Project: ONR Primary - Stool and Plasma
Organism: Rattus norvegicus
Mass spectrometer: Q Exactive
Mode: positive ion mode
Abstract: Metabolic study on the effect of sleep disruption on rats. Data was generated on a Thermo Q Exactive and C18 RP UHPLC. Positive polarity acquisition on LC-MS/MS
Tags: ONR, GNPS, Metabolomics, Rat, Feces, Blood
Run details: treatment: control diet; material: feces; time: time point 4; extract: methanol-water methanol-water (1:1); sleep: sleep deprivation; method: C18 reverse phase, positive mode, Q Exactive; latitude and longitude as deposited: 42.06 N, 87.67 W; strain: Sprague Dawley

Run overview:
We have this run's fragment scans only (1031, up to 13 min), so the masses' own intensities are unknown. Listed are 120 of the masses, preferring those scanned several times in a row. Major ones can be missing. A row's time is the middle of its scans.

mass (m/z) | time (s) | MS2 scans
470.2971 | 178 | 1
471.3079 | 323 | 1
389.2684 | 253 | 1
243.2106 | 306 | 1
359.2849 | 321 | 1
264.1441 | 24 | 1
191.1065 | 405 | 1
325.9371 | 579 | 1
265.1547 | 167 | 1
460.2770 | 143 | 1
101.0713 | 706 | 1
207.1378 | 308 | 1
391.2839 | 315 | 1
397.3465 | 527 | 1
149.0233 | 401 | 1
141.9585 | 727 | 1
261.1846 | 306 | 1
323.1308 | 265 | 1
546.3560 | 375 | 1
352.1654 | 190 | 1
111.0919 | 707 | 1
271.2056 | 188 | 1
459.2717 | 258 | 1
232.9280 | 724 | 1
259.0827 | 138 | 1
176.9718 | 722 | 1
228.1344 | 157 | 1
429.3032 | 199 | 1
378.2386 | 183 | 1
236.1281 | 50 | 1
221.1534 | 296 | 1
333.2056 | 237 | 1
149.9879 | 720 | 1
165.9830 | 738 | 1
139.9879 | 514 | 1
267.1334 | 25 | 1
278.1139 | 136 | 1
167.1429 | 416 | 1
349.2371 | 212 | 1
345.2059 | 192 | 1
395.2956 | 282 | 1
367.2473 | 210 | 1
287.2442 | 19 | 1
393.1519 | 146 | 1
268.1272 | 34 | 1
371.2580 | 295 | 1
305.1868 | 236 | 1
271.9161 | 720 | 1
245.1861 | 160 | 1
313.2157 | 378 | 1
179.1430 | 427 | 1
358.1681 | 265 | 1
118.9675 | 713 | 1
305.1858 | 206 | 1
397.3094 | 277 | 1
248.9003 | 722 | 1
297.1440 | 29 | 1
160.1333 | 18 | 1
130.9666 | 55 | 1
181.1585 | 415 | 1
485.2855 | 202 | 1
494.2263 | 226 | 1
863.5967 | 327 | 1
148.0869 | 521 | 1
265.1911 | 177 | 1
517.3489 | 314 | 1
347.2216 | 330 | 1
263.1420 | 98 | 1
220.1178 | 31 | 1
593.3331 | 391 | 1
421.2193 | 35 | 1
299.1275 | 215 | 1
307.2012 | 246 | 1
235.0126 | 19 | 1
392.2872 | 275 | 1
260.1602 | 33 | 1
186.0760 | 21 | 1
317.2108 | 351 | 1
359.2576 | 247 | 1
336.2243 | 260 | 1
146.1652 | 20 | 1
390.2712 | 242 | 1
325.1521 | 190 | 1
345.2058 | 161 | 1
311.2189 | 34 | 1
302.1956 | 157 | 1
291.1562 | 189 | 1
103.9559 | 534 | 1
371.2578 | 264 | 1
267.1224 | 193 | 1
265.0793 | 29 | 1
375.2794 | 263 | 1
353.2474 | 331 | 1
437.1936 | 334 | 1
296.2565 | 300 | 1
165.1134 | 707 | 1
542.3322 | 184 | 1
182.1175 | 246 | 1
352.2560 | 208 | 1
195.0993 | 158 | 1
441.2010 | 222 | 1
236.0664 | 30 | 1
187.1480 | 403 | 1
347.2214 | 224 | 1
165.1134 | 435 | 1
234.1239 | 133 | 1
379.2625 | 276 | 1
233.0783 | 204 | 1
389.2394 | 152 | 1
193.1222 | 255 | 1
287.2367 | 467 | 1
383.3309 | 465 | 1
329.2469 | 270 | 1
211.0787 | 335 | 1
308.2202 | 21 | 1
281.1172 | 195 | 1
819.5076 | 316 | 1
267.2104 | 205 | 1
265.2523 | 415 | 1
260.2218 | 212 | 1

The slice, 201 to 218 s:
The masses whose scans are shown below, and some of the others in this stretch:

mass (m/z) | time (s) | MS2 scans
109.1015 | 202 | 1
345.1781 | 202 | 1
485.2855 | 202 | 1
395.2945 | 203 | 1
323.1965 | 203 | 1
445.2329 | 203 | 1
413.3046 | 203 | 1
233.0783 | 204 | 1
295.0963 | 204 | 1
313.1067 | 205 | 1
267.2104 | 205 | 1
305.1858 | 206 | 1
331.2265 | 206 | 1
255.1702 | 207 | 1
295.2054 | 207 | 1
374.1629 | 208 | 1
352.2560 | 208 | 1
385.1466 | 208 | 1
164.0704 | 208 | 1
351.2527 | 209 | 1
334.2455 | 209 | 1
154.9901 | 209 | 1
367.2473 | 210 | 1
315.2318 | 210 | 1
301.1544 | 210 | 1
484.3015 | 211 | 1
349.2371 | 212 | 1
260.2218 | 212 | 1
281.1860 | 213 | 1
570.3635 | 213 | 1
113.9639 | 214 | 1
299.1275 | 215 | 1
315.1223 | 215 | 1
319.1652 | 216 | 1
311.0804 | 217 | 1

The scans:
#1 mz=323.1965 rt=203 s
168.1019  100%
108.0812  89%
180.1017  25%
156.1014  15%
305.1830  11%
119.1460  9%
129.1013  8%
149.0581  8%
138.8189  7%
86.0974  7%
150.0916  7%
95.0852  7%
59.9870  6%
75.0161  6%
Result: Best ion formula, uncertain: C17H27N2O4+. Estimated probability 0.64.
Peaks: 180.1017 C10H14NO2+; 168.1019 C9H14NO2+; 156.1014 C8H14NO2+; 150.0916 C9H12NO+; 108.0812 C7H10N+; 95.0852 C7H11+; 86.0974 C5H12N+

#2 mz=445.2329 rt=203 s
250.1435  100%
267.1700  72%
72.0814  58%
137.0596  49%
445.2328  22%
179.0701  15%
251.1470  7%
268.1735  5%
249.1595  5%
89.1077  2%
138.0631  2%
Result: [M+H]+ of C24H32N2O6; best candidate, uncertain: JBIR-94, COc1cc(CCC(=O)NCCCCNC(=O)CCc2ccc(O)c(OC)c2)ccc1O. Estimated probability 0.70. Class: Phenols.
Peaks: 445.2328 C24H33N2O6+ precursor; 267.1700 C14H23N2O3+; 250.1435 C14H20NO3+; 249.1595 C14H21N2O2+; 179.0701 C10H11O3+; 137.0596 C8H9O2+; 72.0814 C4H10N+
Structure candidates for C24H32N2O6 [M+H]+, most likely first: JBIR-94, COc1cc(CCC(=O)NCCCCNC(=O)CCc2ccc(O)c(OC)c2)ccc1O, p=0.70; not listed, p=0.30

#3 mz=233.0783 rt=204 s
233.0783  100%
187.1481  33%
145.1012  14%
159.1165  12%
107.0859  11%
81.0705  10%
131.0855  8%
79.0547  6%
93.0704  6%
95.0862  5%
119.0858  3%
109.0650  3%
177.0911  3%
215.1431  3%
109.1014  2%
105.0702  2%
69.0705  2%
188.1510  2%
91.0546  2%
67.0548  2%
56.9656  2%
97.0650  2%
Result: Ion C11H14NaO4+, likely [M+Na]+ of C11H14O4; structure open. Estimated probability 0.84.
Peaks: 233.0783 C11H14NaO4+ precursor; 131.0855 C10H11+; 119.0858 C9H11+; 109.1014 C8H13+; 109.0650 C7H9O+; 107.0859 C8H11+; 105.0702 C8H9+; 97.0650 C6H9O+; 95.0862 C7H11+; 93.0704 C7H9+; 91.0546 C7H7+; 81.0705 C6H9+; 79.0547 C6H7+; 69.0705 C5H9+; 67.0548 C5H7+
Structure candidates for C11H14O4 [M+Na]+, most likely first: COc1ccc(CCC(=O)O)cc1OC, p=0.13; not listed, p=0.87

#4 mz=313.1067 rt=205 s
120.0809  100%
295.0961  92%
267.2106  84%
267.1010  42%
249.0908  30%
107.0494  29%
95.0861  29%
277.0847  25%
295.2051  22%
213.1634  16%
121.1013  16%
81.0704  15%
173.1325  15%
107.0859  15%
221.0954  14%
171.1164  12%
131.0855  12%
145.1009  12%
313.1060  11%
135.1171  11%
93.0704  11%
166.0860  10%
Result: Neutral losses: H2O to 295.0961, CH2O2 to 267.1010, CH2O2 + H2O to 249.0908. Low-mass fragments fit 171.1164 C13H15+, 145.1009 C11H13+, 135.1171 C10H15+, 131.0855 C10H11+, 121.1013 C9H13+, 120.0809 C8H10N+, 107.0859 C8H11+, 107.0494 C7H7O+, 95.0861 C7H11+, 93.0704 C7H9+, 81.0704 C6H9+. Possible markers: 120.0809 (phenylalanine immonium).

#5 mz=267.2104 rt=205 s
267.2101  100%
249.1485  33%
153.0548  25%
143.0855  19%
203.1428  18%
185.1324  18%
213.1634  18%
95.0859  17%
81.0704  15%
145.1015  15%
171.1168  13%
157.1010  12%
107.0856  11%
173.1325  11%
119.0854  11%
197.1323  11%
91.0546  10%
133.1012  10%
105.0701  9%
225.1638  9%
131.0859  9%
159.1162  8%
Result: Best ion formula, uncertain: C20H27+. This scan alone may not settle the call. Estimated probability 0.78.
Peaks: 267.2101 C20H27+ precursor; 225.1638 C17H21+ (C3H6 lost); 213.1634 C16H21+ (C4H6 lost); 197.1323 C15H17+ (C5H10 lost); 185.1324 C14H17+ (C6H10 lost); 173.1325 C13H17+ (C7H10 lost); 171.1168 C13H15+ (C7H12 lost); 159.1162 C12H15+; 157.1010 C12H13+; 145.1015 C11H13+; 143.0855 C11H11+; 133.1012 C10H13+; 131.0859 C10H11+; 119.0854 C9H11+; 107.0856 C8H11+; 105.0701 C8H9+; 95.0859 C7H11+; 91.0546 C7H7+; 81.0704 C6H9+

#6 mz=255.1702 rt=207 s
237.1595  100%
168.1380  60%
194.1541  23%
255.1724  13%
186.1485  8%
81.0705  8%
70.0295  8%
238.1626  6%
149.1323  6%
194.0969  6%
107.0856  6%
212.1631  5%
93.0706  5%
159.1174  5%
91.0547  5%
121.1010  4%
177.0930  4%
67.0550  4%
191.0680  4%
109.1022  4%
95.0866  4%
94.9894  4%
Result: Ion formula C13H23N2O3+; adduct and structure open. Estimated probability 0.98.
Peaks: 255.1724 C13H23N2O3+ precursor; 237.1595 C13H21N2O2+ (H2O lost); 194.1541 C12H20NO+ (CH3NO2 lost); 186.1485 C10H20NO2+ (C3H3NO lost); 168.1380 C10H18NO+ (C3H5NO2 lost); 159.1174 C12H15+; 149.1323 C11H17+; 121.1010 C9H13+; 107.0856 C8H11+; 93.0706 C7H9+; 91.0547 C7H7+; 81.0705 C6H9+; 70.0295 C3H4NO+

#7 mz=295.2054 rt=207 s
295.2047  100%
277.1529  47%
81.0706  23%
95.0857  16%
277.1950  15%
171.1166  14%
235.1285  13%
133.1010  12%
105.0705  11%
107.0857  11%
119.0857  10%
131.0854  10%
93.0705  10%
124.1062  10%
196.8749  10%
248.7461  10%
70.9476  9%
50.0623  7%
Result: Best ion formula, uncertain: C21H27O+. Estimated probability 0.69.
Peaks: 295.2047 C21H27O+ precursor; 277.1950 C21H25+ (H2O lost); 171.1166 C13H15+; 133.1010 C10H13+; 131.0854 C10H11+; 119.0857 C9H11+; 107.0857 C8H11+; 105.0705 C8H9+; 95.0857 C7H11+; 93.0705 C7H9+; 81.0706 C6H9+
Structure candidates, most likely first: C=C1CC2C(CCC3(C)C(=C)CCC23)C2(C)C=CC(=O)C=C12 as [M+H]+, p=0.13; C=C1CC2C(CCC3(C)C(C)=CCC23)C2(C)C=CC(=O)C=C12 as [M+H]+, p=0.12; dydrogesterone, CC(=O)C1CCC2C3C=CC4=CC(=O)CCC4(C)C3CCC12C as [M+H-H2O]+, p=0.07; not listed, p=0.68

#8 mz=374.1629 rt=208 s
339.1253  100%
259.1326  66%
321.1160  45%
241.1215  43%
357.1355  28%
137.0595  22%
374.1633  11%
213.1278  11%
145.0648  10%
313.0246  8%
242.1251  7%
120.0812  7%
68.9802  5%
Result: Ion C17H28NO6S+, likely [M+NH4]+ of C17H24O6S; structure open. Estimated probability 0.95.
Peaks: 374.1633 C17H28NO6S+ precursor; 339.1253 C17H23O5S+ (H2O + NH3 lost); 321.1160 C17H21O4S+ (2 H2O + NH3 lost); 259.1326 C16H19O3+; 213.1278 C15H17O+; 145.0648 C10H9O+; 137.0595 C8H9O2+; 68.9802 C3HS+

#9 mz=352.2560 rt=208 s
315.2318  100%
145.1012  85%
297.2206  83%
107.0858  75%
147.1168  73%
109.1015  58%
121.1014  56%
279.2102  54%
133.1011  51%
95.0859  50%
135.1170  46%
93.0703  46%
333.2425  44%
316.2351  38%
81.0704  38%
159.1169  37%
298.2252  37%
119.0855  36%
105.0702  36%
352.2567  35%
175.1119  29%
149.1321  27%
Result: Ion C21H35O4+, likely [M+H]+ of C21H34O4; structure open. Estimated probability 0.83. Class: Steroids and steroid derivatives. The selected precursor is its M+1 isotope peak.

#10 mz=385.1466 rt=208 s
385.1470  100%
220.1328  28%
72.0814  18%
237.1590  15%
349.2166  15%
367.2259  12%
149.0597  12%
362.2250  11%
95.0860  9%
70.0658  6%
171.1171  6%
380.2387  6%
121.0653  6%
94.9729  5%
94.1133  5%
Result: Low-mass fragments fit 171.1171 C13H15+, 121.0653 C8H9O+, 95.0860 C7H11+, 72.0814 C4H10N+.

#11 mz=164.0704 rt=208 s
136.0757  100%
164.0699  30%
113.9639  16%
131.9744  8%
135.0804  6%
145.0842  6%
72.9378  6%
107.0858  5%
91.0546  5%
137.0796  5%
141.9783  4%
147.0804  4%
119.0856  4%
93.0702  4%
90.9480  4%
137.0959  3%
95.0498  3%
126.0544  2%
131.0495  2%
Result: Ion formula C9H10NO2+; adduct and structure open. Estimated probability 0.98.
Peaks: 164.0699 C9H10NO2+ precursor; 136.0757 C8H10NO+ (CO lost); 91.0546 C7H7+ (C2H3NO2 lost)
Structure candidates for C9H11NO3 [M+H-H2O]+, most likely first: Tyrosine, NC(Cc1ccc(O)cc1)C(=O)O, p=0.15; 2-(2-imino-6-oxocyclohexylidene)propanoic acid, CC(C(=O)O)=C1C(=N)CCCC1=O, p=0.05; CC(=O)c1c(CO)cnc(C)c1O, p=0.04; 3-Hydroxyphenylalanine, NC(Cc1cccc(O)c1)C(=O)O, p=0.03; not listed, p=0.73

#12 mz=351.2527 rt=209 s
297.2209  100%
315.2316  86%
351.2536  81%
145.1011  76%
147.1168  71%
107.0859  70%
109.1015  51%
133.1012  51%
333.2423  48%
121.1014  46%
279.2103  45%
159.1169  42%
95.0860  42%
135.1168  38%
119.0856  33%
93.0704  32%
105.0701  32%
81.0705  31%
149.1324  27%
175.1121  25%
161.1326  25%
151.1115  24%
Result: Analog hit: 5beta-Bufol | CC(CCCC(C)(O)CO)C1CCC2C3C(O)CC4CC(O)CCC4(C)C3CC(O)C12C | [M+H-H2O]+ | delta -84.0939 | -C6H12. (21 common, 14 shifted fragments) That gives C21H35O4+. The formula is firmer than the structure.
Peaks: 351.2536 C21H35O4+ precursor; 333.2423 C21H33O3+ (H2O lost); 315.2316 C21H31O2+ (2 H2O lost); 297.2209 C21H29O+ (3 H2O lost); 279.2103 C21H27+; 161.1326 C12H17+; 159.1169 C12H15+; 149.1324 C11H17+; 147.1168 C11H15+; 145.1011 C11H13+; 135.1168 C10H15+; 133.1012 C10H13+; 121.1014 C9H13+; 119.0856 C9H11+; 109.1015 C8H13+; 107.0859 C8H11+; 105.0701 C8H9+; 95.0860 C7H11+

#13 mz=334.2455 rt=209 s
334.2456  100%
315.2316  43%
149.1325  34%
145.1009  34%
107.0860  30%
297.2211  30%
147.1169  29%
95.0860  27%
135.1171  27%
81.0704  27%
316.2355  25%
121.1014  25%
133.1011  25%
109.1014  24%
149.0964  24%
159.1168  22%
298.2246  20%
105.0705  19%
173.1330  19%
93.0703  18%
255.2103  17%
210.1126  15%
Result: Ion formula C21H33O3+; adduct and structure open. The selected precursor is its M+1 isotope peak. Estimated probability 0.98.

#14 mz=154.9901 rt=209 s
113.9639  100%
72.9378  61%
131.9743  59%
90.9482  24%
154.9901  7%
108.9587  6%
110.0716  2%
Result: Likely inorganic or metal-containing ion. Estimated probability 0.80.

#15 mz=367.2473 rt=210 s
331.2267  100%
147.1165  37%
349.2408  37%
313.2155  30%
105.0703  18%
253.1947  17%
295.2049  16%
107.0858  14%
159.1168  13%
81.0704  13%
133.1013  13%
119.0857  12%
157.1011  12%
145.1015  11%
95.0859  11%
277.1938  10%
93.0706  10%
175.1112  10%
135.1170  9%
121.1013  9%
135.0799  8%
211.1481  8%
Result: Ion C21H35O5+, likely [M+H]+ of C21H34O5; structure open. Estimated probability 0.96. Class: Steroids and steroid derivatives.
Peaks: 331.2267 C21H31O3+ (2 H2O lost); 313.2155 C21H29O2+ (3 H2O lost); 295.2049 C21H27O+; 253.1947 C19H25+; 175.1112 C12H15O+; 159.1168 C12H15+; 157.1011 C12H13+; 147.1165 C11H15+; 145.1015 C11H13+; 135.1170 C10H15+; 135.0799 C9H11O+; 133.1013 C10H13+; 121.1013 C9H13+; 119.0857 C9H11+; 107.0858 C8H11+; 105.0703 C8H9+; 95.0859 C7H11+; 93.0706 C7H9+; 81.0704 C6H9+
Structure candidates for C21H34O5 [M+H]+, most likely first: Cortolone, CC12CCC(O)CC1CCC1C2C(=O)CC2(C)C1CCC2(O)C(O)CO, p=0.19; CC12CC(=O)C3C(CCC4C(O)C(O)CCC43C)C1CCC2C(O)CO (in silico), p=0.03; not listed, p=0.78

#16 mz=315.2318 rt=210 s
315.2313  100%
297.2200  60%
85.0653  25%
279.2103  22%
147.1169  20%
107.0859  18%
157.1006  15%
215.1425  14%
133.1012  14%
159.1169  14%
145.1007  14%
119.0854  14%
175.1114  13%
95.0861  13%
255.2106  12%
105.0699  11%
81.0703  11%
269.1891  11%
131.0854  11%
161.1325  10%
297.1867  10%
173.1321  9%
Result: Ion formula C21H31O2+; adduct and structure open. Estimated probability 1.00. Class: Steroids and steroid derivatives.
Peaks: 315.2313 C21H31O2+ precursor; 279.2103 C21H27+ (2 H2O lost); 255.2106 C19H27+ (C2H4O2 lost); 215.1425 C15H19O+; 175.1114 C12H15O+; 173.1321 C13H17+; 161.1325 C12H17+; 159.1169 C12H15+; 157.1006 C12H13+; 147.1169 C11H15+; 145.1007 C11H13+; 133.1012 C10H13+; 131.0854 C10H11+; 119.0854 C9H11+; 107.0859 C8H11+; 105.0699 C8H9+; 95.0861 C7H11+; 85.0653 C5H9O+; 81.0703 C6H9+
Structure candidates, most likely first: CC(=O)C1CCC2(O)C3CCC4=CC(O)CCC4(C)C3CCC12C as [M+H-H2O]+, p=0.04; 16-Dehydropregnenolone, CC(=O)C1=CCC2C3CC=C4CC(O)CCC4(C)C3CCC12C as [M+H]+, p=0.04; 7alpha-hydroxypregnenolone, CC(=O)C1CCC2C3C(O)C=C4CC(O)CCC4(C)C3CCC12C as [M+H-H2O]+, p=0.03; CC(=O)C1CCC2C3CC(O)C4CC(O)CCC4(C)C3=CCC12C as [M+H-H2O]+, p=0.03; not listed, p=0.86

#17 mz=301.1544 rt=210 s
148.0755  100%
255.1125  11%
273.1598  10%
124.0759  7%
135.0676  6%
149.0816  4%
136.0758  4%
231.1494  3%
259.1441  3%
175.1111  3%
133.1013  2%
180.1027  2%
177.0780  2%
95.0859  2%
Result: Ion formula C17H21N2O3+; adduct and structure open. Estimated probability 1.00.
Peaks: 273.1598 C16H21N2O2+ (CO lost); 255.1125 C15H15N2O2+ (C2H6O lost); 148.0755 C9H10NO+; 124.0759 C7H10NO+

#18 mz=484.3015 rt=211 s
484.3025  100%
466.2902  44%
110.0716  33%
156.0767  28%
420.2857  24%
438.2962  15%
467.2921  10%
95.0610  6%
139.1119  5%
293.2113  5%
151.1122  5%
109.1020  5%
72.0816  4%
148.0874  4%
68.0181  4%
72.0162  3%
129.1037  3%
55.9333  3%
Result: Ion C24H42N3O7+, likely [M+H]+ of C24H41N3O7; structure open. Estimated probability 0.75. Class: Carboxylic acids and derivatives. This scan alone may not settle the call.
Peaks: 484.3025 C24H42N3O7+ precursor; 466.2902 C24H40N3O6+ (H2O lost); 438.2962 C23H40N3O5+ (CH2O2 lost); 420.2857 C23H38N3O4+ (CH2O2 + H2O lost); 293.2113 C18H29O3+; 156.0767 C6H10N3O2+; 151.1122 C10H15O+; 148.0874 C8H10N3+; 139.1119 C9H15O+; 110.0716 C5H8N3+; 109.1020 C8H13+; 95.0610 C5H7N2+; 72.0816 C4H10N+

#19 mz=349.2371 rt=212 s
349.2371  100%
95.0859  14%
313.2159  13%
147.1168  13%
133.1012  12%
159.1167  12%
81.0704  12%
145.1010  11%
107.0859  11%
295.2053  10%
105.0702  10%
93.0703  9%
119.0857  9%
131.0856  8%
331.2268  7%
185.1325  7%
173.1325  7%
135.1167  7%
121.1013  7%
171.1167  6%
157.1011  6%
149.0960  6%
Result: Appears at about the same time as scan 15, and the two masses fit one molecule, C21H34O5, as [M+H]+ there and [M+H-H2O]+ here. The ion is then C21H33O4+.
Peaks: 349.2371 C21H33O4+ precursor; 331.2268 C21H31O3+ (H2O lost); 313.2159 C21H29O2+ (2 H2O lost); 295.2053 C21H27O+ (3 H2O lost); 185.1325 C14H17+; 173.1325 C13H17+; 171.1167 C13H15+; 159.1167 C12H15+; 157.1011 C12H13+; 149.0960 C10H13O+; 147.1168 C11H15+; 145.1010 C11H13+; 135.1167 C10H15+; 133.1012 C10H13+; 131.0856 C10H11+; 121.1013 C9H13+; 119.0857 C9H11+; 107.0859 C8H11+; 105.0702 C8H9+; 95.0859 C7H11+; 93.0703 C7H9+; 81.0704 C6H9+

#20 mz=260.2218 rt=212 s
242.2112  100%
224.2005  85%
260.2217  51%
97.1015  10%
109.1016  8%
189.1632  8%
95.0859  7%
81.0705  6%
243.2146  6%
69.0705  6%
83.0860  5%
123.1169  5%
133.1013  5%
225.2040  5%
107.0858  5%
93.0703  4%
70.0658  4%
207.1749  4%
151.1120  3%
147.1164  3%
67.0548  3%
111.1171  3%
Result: Ion C14H30NO3+, likely [M+H]+ of C14H29NO3; structure open. Estimated probability 0.99. Class: Fatty Acyls.
Peaks: 260.2217 C14H30NO3+ precursor; 242.2112 C14H28NO2+ (H2O lost); 224.2005 C14H26NO+ (2 H2O lost); 189.1632 C14H21+; 133.1013 C10H13+; 123.1169 C9H15+; 109.1016 C8H13+; 107.0858 C8H11+; 97.1015 C7H13+; 95.0859 C7H11+; 93.0703 C7H9+; 83.0860 C6H11+; 81.0705 C6H9+; 69.0705 C5H9+

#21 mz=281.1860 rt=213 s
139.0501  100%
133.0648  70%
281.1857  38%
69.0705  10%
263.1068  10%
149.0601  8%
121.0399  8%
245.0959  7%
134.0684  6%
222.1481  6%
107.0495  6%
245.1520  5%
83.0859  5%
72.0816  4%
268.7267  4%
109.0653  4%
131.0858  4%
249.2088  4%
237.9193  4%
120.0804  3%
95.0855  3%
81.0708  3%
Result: Best ion formula, uncertain: C15H25N2O3+. Estimated probability 0.59.
Peaks: 281.1857 C15H25N2O3+ precursor; 222.1481 C13H20NO2+ (C2H5NO lost); 149.0601 C9H9O2+; 139.0501 C6H7N2O2+; 133.0648 C9H9O+; 121.0399 C6H5N2O+; 107.0495 C7H7O+; 83.0859 C6H11+; 72.0816 C4H10N+; 69.0705 C5H9+

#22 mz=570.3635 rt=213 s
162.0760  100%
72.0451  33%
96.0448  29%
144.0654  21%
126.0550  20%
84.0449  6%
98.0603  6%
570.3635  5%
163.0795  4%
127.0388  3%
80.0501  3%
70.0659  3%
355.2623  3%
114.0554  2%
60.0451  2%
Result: Ion formula C30H52NO9+; adduct and structure open. Estimated probability 0.96. Class: Steroids and steroid derivatives.
Peaks: 570.3635 C30H52NO9+ precursor; 162.0760 C6H12NO4+; 144.0654 C6H10NO3+; 126.0550 C6H8NO2+; 98.0603 C5H8NO+; 96.0448 C5H6NO+; 84.0449 C4H6NO+; 72.0451 C3H6NO+

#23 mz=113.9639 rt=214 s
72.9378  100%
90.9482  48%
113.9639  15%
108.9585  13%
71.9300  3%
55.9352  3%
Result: Likely iron adduct ion: FeC2H4NO+. Estimated probability 0.97.

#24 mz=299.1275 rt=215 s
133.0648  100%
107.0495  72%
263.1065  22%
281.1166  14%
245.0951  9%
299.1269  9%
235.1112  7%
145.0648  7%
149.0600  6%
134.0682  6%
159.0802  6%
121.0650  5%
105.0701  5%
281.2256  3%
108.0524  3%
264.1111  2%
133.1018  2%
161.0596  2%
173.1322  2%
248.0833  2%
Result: C18H18O4, seen as [M+H]+. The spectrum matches Enterolactone, O=C1OCC(Cc2cccc(O)c2)C1Cc1cccc(O)c1 (MSI level 2). Belongs to Lignans, neolignans and related compounds > Furanoid lignans.
Peaks: 299.1269 C18H19O4+ precursor; 281.1166 C18H17O3+ (H2O lost); 263.1065 C18H15O2+ (2 H2O lost); 235.1112 C17H15O+ (CH2O2 + H2O lost); 161.0596 C10H9O2+; 159.0802 C11H11O+; 149.0600 C9H9O2+; 145.0648 C10H9O+; 133.0648 C9H9O+; 121.0650 C8H9O+; 107.0495 C7H7O+ from *Cc1cccc(O)c1; 105.0701 C8H9+

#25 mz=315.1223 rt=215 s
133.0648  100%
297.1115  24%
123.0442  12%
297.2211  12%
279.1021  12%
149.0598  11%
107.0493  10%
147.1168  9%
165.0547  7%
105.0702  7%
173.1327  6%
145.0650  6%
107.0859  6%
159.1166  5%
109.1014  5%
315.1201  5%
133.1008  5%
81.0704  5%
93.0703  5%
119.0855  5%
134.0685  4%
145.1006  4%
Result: Ion C18H19O5+, likely [M+H]+ of C18H18O5; structure open. Estimated probability 0.93. Class: Furanoid lignans.
Peaks: 315.1201 C18H19O5+ precursor; 297.1115 C18H17O4+ (H2O lost); 279.1021 C18H15O3+ (2 H2O lost); 165.0547 C9H9O3+; 159.1166 C12H15+; 149.0598 C9H9O2+; 147.1168 C11H15+; 145.0650 C10H9O+; 133.1008 C10H13+; 133.0648 C9H9O+; 123.0442 C7H7O2+; 119.0855 C9H11+; 109.1014 C8H13+; 107.0859 C8H11+; 107.0493 C7H7O+; 105.0702 C8H9+; 93.0703 C7H9+; 81.0704 C6H9+
Structure candidates for C18H18O5 [M+H]+, most likely first: 5-Hydroxyenterolactone, O=C1OCC(Cc2cccc(O)c2)C1Cc1cc(O)cc(O)c1, p=0.26; 4'-Hydroxyenterolactone, O=C1OCC(Cc2ccc(O)c(O)c2)C1Cc1cccc(O)c1, p=0.10; 4-Hydroxyenterolactone, O=C1OCC(Cc2cccc(O)c2)C1Cc1ccc(O)c(O)c1, p=0.08; 6'-Hydroxyenterolactone, O=C1OCC(Cc2cc(O)ccc2O)C1Cc1cccc(O)c1, p=0.04; 6-Hydroxyenterolactone, O=C1OCC(Cc2cccc(O)c2)C1Cc1cc(O)ccc1O, p=0.04; not listed, p=0.48

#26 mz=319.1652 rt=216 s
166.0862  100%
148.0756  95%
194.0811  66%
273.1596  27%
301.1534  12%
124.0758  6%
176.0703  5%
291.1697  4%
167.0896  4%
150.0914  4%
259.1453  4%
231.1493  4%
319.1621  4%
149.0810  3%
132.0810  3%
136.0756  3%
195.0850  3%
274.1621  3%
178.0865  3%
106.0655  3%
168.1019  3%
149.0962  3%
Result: Ion C17H23N2O4+, likely [M+H]+ of C17H22N2O4; structure open. Estimated probability 0.96.
Peaks: 319.1621 C17H23N2O4+ precursor; 291.1697 C16H23N2O3+ (CO lost); 273.1596 C16H21N2O2+ (CH2O2 lost); 194.0811 C10H12NO3+; 176.0703 C10H10NO2+; 166.0862 C9H12NO2+; 150.0914 C9H12NO+; 148.0756 C9H10NO+; 124.0758 C7H10NO+

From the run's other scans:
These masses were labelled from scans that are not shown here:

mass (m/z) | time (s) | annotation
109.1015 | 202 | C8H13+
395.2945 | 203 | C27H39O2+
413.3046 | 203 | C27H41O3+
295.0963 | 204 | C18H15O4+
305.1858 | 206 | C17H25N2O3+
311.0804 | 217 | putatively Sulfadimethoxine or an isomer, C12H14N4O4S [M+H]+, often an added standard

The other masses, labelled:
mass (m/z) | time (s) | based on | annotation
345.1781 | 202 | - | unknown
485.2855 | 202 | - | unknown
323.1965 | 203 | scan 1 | tentatively C17H27N2O4+
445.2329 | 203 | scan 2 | tentatively JBIR-94, C24H32N2O6 [M+H]+
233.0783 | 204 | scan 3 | probably C11H14O4 [M+Na]+
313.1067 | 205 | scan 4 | unknown
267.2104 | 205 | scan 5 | tentatively C20H27+
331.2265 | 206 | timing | probably [M+H-2H2O]+ of the molecule that gives 367.2473 (C21H34O5)
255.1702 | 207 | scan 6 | C13H23N2O3+
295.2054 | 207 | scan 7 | tentatively C21H27O+
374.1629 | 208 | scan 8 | probably C17H24O6S [M+NH4]+
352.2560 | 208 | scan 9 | perhaps an isotope peak of C21H35O4+
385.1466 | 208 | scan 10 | unknown
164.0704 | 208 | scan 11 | C9H10NO2+
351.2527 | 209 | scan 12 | C21H35O4+
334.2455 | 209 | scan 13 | perhaps an isotope peak of C21H33O3+
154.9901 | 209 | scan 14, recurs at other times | probably an inorganic or metal-containing ion (perhaps background, or a peak's tail)
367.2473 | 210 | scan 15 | probably C21H34O5 [M+H]+
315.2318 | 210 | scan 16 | C21H31O2+
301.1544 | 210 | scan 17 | C17H21N2O3+
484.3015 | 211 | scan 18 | probably C24H41N3O7 [M+H]+
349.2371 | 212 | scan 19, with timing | probably [M+H-H2O]+ of the molecule that gives 367.2473 (C21H34O5)
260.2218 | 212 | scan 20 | probably C14H29NO3 [M+H]+
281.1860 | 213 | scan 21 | tentatively C15H25N2O3+
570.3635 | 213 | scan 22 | C30H52NO9+
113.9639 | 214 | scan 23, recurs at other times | probably an iron adduct ion (perhaps background, or a peak's tail)
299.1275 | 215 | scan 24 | putatively Enterolactone, C18H18O4 [M+H]+
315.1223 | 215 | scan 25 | probably C18H18O5 [M+H]+
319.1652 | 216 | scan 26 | probably C17H22N2O4 [M+H]+

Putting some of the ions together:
- At 210 s, 3 masses probably come from one molecule, C21H34O5: 367.2473 [M+H]+, 349.2371 [M+H-H2O]+ and 331.2265 [M+H-2H2O]+.